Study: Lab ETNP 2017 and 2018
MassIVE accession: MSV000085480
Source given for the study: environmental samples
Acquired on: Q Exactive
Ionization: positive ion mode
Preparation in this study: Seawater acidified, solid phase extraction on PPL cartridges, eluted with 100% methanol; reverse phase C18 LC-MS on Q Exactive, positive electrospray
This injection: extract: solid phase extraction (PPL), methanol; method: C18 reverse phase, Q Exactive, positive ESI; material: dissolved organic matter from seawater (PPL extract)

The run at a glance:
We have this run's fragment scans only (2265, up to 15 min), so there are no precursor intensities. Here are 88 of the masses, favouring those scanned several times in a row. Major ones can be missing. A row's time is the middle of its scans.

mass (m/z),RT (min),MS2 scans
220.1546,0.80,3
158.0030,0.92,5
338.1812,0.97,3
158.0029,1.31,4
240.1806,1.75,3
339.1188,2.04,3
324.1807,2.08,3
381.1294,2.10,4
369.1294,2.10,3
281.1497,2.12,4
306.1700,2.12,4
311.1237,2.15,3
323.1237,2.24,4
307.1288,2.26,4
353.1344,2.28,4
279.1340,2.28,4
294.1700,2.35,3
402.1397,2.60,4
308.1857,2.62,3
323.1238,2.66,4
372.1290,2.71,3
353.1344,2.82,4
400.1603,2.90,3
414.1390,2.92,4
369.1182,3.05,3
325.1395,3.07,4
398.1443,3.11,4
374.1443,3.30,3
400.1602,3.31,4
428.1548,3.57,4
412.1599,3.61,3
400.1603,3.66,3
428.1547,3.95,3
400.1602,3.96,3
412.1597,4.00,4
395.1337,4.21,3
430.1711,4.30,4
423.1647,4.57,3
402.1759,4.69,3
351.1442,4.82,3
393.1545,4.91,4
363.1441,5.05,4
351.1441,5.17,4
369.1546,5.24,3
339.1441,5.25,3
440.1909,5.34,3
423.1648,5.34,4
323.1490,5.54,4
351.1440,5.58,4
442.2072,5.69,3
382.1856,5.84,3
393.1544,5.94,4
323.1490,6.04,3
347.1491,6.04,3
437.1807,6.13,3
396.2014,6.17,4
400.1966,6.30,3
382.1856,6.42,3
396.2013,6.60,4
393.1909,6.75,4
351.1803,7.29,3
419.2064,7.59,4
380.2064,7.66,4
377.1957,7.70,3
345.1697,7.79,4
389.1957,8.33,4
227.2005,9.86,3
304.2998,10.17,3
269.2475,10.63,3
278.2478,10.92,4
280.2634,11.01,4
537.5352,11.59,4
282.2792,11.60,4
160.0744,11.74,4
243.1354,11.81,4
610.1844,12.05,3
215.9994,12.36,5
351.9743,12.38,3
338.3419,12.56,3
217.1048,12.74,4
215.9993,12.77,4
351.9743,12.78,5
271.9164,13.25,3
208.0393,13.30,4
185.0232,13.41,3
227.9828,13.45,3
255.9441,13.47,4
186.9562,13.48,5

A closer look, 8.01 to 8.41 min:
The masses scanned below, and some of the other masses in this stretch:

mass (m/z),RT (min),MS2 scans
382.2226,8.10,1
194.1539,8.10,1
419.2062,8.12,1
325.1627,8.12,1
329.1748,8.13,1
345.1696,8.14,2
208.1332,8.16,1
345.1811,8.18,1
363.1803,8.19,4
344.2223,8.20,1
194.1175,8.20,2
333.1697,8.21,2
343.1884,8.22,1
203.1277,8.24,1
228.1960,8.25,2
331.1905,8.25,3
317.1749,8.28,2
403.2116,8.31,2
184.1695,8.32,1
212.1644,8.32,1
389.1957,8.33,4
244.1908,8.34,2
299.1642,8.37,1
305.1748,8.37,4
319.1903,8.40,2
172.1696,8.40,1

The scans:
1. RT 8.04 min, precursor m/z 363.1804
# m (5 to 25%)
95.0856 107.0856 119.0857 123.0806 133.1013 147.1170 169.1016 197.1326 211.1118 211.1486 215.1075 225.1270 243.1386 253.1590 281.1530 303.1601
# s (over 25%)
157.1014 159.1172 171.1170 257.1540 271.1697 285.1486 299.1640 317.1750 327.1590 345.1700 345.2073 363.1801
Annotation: The ion is C20H27O6+.
Peaks:
- 95.0856: C7H11+
- 107.0856: C8H11+
- 119.0857: C9H11+
- 123.0806: C8H11O+
- 133.1013: C10H13+
- 147.1170: C11H15+
- 157.1014: C12H13+
- 159.1172: C12H15+
- 169.1016: C13H13+
- 171.1170: C13H15+
- 197.1326: C15H17+
- 211.1118: C15H15O+
- 211.1486: C16H19+
- 215.1075: C14H15O2+
- 225.1270: C16H17O+
- 243.1386: C16H19O2+
- 253.1590: C18H21O+
- 257.1540: C17H21O2+
- 271.1697: C18H23O2+
- 281.1530: C19H21O2+
- 285.1486: C18H21O3+
- 299.1640: C19H23O3+
- 303.1601: C18H23O4+
- 317.1750: C19H25O4+
- 327.1590: C20H23O4+
- 345.1700: C20H25O5+
- 363.1801: precursor

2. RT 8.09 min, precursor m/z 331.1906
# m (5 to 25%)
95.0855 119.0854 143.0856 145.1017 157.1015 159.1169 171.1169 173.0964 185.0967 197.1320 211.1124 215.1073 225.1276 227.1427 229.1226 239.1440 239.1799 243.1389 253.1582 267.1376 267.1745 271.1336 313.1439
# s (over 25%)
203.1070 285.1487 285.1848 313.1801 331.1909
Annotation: The ion is C20H27O4+.
Peaks:
- 95.0855: C7H11+
- 119.0854: C9H11+
- 143.0856: C11H11+
- 145.1017: C11H13+
- 157.1015: C12H13+
- 159.1169: C12H15+
- 171.1169: C13H15+
- 173.0964: C12H13O+
- 185.0967: C13H13O+
- 197.1320: C15H17+
- 203.1070: C13H15O2+
- 211.1124: C15H15O+
- 215.1073: C14H15O2+
- 225.1276: C16H17O+
- 227.1427: C16H19O+
- 229.1226: C15H17O2+
- 239.1440: C17H19O+
- 239.1799: C18H23+
- 243.1389: C16H19O2+
- 253.1582: C18H21O+
- 267.1376: C18H19O2+
- 267.1745: C19H23O+
- 271.1336: C17H19O3+
- 285.1487: C18H21O3+
- 285.1848: C19H25O2+
- 313.1801: C20H25O3+
- 331.1909: precursor

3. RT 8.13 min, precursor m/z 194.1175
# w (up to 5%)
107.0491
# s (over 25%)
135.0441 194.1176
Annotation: The ion is C11H16NO2+.
Peaks:
- 107.0491: C7H7O+
- 135.0441: C8H7O2+
- 194.1176: precursor

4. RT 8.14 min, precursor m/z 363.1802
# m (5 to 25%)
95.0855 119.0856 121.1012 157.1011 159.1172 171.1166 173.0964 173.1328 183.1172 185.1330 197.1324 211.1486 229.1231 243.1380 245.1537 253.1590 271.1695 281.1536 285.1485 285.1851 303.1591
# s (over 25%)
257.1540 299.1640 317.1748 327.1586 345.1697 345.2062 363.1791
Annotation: Ion C20H27O6+, likely [M+H]+ of C20H26O6; structure open.
Peaks:
- 95.0855: C7H11+
- 119.0856: C9H11+
- 121.1012: C9H13+
- 157.1011: C12H13+
- 159.1172: C12H15+
- 171.1166: C13H15+
- 173.0964: C12H13O+
- 173.1328: C13H17+
- 183.1172: C14H15+
- 185.1330: C14H17+
- 197.1324: C15H17+
- 211.1486: C16H19+
- 229.1231: C15H17O2+
- 243.1380: C16H19O2+
- 245.1537: C16H21O2+
- 253.1590: C18H21O+
- 257.1540: C17H21O2+
- 271.1695: C18H23O2+
- 281.1536: C19H21O2+
- 285.1485: C18H21O3+
- 285.1851: C19H25O2+
- 299.1640: C19H23O3+
- 303.1591: C18H23O4+
- 317.1748: C19H25O4+
- 327.1586: C20H23O4+
- 345.1697: C20H25O5+
- 363.1791: precursor

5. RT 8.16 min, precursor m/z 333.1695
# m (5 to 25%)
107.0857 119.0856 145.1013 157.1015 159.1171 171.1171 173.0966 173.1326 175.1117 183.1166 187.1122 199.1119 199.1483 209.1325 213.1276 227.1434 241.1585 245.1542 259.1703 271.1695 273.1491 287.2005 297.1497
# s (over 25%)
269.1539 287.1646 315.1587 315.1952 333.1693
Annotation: The ion is C19H25O5+.
Peaks:
- 107.0857: C8H11+
- 119.0856: C9H11+
- 145.1013: C11H13+
- 157.1015: C12H13+
- 159.1171: C12H15+
- 171.1171: C13H15+
- 173.0966: C12H13O+
- 173.1326: C13H17+
- 175.1117: C12H15O+
- 183.1166: C14H15+
- 187.1122: C13H15O+
- 199.1119: C14H15O+
- 199.1483: C15H19+
- 209.1325: C16H17+
- 213.1276: C15H17O+
- 227.1434: C16H19O+
- 241.1585: C17H21O+
- 245.1542: C16H21O2+
- 259.1703: C17H23O2+
- 269.1539: C18H21O2+
- 271.1695: C18H23O2+
- 273.1491: C17H21O3+
- 287.1646: C18H23O3+
- 315.1587: C19H23O4+
- 333.1693: precursor

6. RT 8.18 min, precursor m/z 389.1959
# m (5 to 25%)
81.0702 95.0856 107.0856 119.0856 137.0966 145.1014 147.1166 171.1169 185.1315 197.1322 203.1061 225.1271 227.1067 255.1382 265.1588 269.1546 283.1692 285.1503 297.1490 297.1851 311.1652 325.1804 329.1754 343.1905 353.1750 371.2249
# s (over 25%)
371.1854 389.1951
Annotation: The ion is C22H29O6+.
Peaks:
- 81.0702: C6H9+
- 95.0856: C7H11+
- 107.0856: C8H11+
- 119.0856: C9H11+
- 137.0966: C9H13O+
- 145.1014: C11H13+
- 147.1166: C11H15+
- 171.1169: C13H15+
- 197.1322: C15H17+
- 203.1061: C13H15O2+
- 225.1271: C16H17O+
- 227.1067: C15H15O2+
- 255.1382: C17H19O2+
- 265.1588: C19H21O+
- 269.1546: C18H21O2+
- 283.1692: C19H23O2+
- 297.1490: C19H21O3+
- 297.1851: C20H25O2+
- 311.1652: C20H23O3+
- 325.1804: C21H25O3+
- 329.1754: C20H25O4+
- 343.1905: C21H27O4+
- 353.1750: C22H25O4+
- 371.1854: C22H27O5+
- 389.1951: precursor

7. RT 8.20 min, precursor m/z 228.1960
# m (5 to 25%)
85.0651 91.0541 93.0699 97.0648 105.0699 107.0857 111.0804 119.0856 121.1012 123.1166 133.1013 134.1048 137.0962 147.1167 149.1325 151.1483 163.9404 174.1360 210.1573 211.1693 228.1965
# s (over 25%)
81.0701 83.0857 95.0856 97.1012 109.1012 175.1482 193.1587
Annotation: The ion is C13H26NO2+. Class: Fatty Acyls.
Peaks:
- 81.0701: C6H9+
- 83.0857: C6H11+
- 85.0651: C5H9O+
- 91.0541: C7H7+
- 93.0699: C7H9+
- 95.0856: C7H11+
- 97.0648: C6H9O+
- 97.1012: C7H13+
- 105.0699: C8H9+
- 107.0857: C8H11+
- 109.1012: C8H13+
- 111.0804: C7H11O+
- 119.0856: C9H11+
- 121.1012: C9H13+
- 123.1166: C9H15+
- 133.1013: C10H13+
- 147.1167: C11H15+
- 149.1325: C11H17+
- 151.1483: C11H19+
- 175.1482: C13H19+
- 193.1587: C13H21O+
- 211.1693: C13H23O2+
- 228.1965: precursor

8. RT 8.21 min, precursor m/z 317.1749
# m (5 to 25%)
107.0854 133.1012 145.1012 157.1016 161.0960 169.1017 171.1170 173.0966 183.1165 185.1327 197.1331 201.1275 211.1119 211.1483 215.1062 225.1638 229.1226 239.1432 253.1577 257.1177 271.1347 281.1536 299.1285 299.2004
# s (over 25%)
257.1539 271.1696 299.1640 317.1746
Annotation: The ion is C19H25O4+.
Peaks:
- 107.0854: C8H11+
- 133.1012: C10H13+
- 145.1012: C11H13+
- 157.1016: C12H13+
- 161.0960: C11H13O+
- 169.1017: C13H13+
- 171.1170: C13H15+
- 173.0966: C12H13O+
- 183.1165: C14H15+
- 185.1327: C14H17+
- 197.1331: C15H17+
- 201.1275: C14H17O+
- 211.1119: C15H15O+
- 211.1483: C16H19+
- 215.1062: C14H15O2+
- 225.1638: C17H21+
- 229.1226: C15H17O2+
- 239.1432: C17H19O+
- 257.1177: C16H17O3+
- 257.1539: C17H21O2+
- 271.1696: C18H23O2+
- 281.1536: C19H21O2+
- 299.1640: C19H23O3+
- 317.1746: precursor

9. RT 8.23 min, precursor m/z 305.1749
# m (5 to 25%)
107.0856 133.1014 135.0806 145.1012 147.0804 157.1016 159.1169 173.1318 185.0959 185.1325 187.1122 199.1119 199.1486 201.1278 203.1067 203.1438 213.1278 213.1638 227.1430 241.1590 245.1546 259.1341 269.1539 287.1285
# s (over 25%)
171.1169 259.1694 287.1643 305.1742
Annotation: The ion is C18H25O4+.
Peaks:
- 107.0856: C8H11+
- 133.1014: C10H13+
- 135.0806: C9H11O+
- 145.1012: C11H13+
- 147.0804: C10H11O+
- 157.1016: C12H13+
- 159.1169: C12H15+
- 171.1169: C13H15+
- 173.1318: C13H17+
- 185.0959: C13H13O+
- 185.1325: C14H17+
- 187.1122: C13H15O+
- 199.1119: C14H15O+
- 199.1486: C15H19+
- 201.1278: C14H17O+
- 203.1067: C13H15O2+
- 203.1438: C14H19O+
- 213.1278: C15H17O+
- 213.1638: C16H21+
- 227.1430: C16H19O+
- 241.1590: C17H21O+
- 245.1546: C16H21O2+
- 259.1694: C17H23O2+
- 269.1539: C18H21O2+
- 287.1643: C18H23O3+
- 305.1742: precursor

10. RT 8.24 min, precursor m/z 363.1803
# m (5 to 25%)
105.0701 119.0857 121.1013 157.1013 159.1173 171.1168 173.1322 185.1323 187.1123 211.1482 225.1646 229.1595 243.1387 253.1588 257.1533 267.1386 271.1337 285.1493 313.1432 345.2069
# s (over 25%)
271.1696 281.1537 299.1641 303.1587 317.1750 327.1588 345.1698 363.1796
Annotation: Ion C20H27O6+, likely [M+H]+ of C20H26O6; structure open.
Peaks:
- 105.0701: C8H9+
- 119.0857: C9H11+
- 121.1013: C9H13+
- 157.1013: C12H13+
- 159.1173: C12H15+
- 171.1168: C13H15+
- 173.1322: C13H17+
- 185.1323: C14H17+
- 187.1123: C13H15O+
- 211.1482: C16H19+
- 225.1646: C17H21+
- 229.1595: C16H21O+
- 243.1387: C16H19O2+
- 253.1588: C18H21O+
- 257.1533: C17H21O2+
- 267.1386: C18H19O2+
- 271.1337: C17H19O3+
- 271.1696: C18H23O2+
- 281.1537: C19H21O2+
- 285.1493: C18H21O3+
- 299.1641: C19H23O3+
- 303.1587: C18H23O4+
- 313.1432: C19H21O4+
- 317.1750: C19H25O4+
- 327.1588: C20H23O4+
- 345.1698: C20H25O5+
- 363.1796: precursor

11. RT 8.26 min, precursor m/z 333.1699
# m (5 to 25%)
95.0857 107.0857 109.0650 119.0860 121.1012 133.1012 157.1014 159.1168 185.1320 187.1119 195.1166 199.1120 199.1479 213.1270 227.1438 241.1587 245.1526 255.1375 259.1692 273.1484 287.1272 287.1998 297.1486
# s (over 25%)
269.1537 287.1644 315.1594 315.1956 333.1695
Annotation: The ion is C19H25O5+.
Peaks:
- 95.0857: C7H11+
- 107.0857: C8H11+
- 109.0650: C7H9O+
- 119.0860: C9H11+
- 121.1012: C9H13+
- 133.1012: C10H13+
- 157.1014: C12H13+
- 159.1168: C12H15+
- 185.1320: C14H17+
- 187.1119: C13H15O+
- 195.1166: C15H15+
- 199.1120: C14H15O+
- 199.1479: C15H19+
- 213.1270: C15H17O+
- 227.1438: C16H19O+
- 241.1587: C17H21O+
- 255.1375: C17H19O2+
- 259.1692: C17H23O2+
- 269.1537: C18H21O2+
- 273.1484: C17H21O3+
- 287.1272: C17H19O4+
- 287.1644: C18H23O3+
- 297.1486: C19H21O3+
- 315.1594: C19H23O4+
- 333.1695: precursor

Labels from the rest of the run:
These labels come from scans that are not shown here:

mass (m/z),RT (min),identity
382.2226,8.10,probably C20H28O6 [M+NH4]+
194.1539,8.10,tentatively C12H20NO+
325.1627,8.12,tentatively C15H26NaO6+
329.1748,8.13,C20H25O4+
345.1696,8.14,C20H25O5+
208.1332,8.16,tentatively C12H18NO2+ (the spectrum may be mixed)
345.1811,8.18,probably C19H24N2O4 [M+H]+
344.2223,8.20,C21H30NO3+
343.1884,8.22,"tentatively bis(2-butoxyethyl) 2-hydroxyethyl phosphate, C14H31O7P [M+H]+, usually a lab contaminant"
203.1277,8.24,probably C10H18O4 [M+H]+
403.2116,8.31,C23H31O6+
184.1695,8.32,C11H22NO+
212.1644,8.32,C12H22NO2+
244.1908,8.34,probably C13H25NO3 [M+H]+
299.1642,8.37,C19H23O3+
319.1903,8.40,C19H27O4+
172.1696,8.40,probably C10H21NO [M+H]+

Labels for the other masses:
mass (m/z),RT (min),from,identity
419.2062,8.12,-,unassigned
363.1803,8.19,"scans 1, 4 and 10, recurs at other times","probably C20H26O6 [M+H]+ (perhaps background, or a peak's tail)"
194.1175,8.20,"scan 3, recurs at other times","C11H16NO2+ (perhaps background, or a peak's tail)"
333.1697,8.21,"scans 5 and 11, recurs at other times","C19H25O5+ (perhaps background, or a peak's tail)"
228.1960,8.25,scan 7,C13H26NO2+
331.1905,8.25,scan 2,C20H27O4+
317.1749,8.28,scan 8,C19H25O4+
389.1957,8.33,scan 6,C22H29O6+
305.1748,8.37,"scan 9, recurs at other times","C18H25O4+ (perhaps background, or a peak's tail)"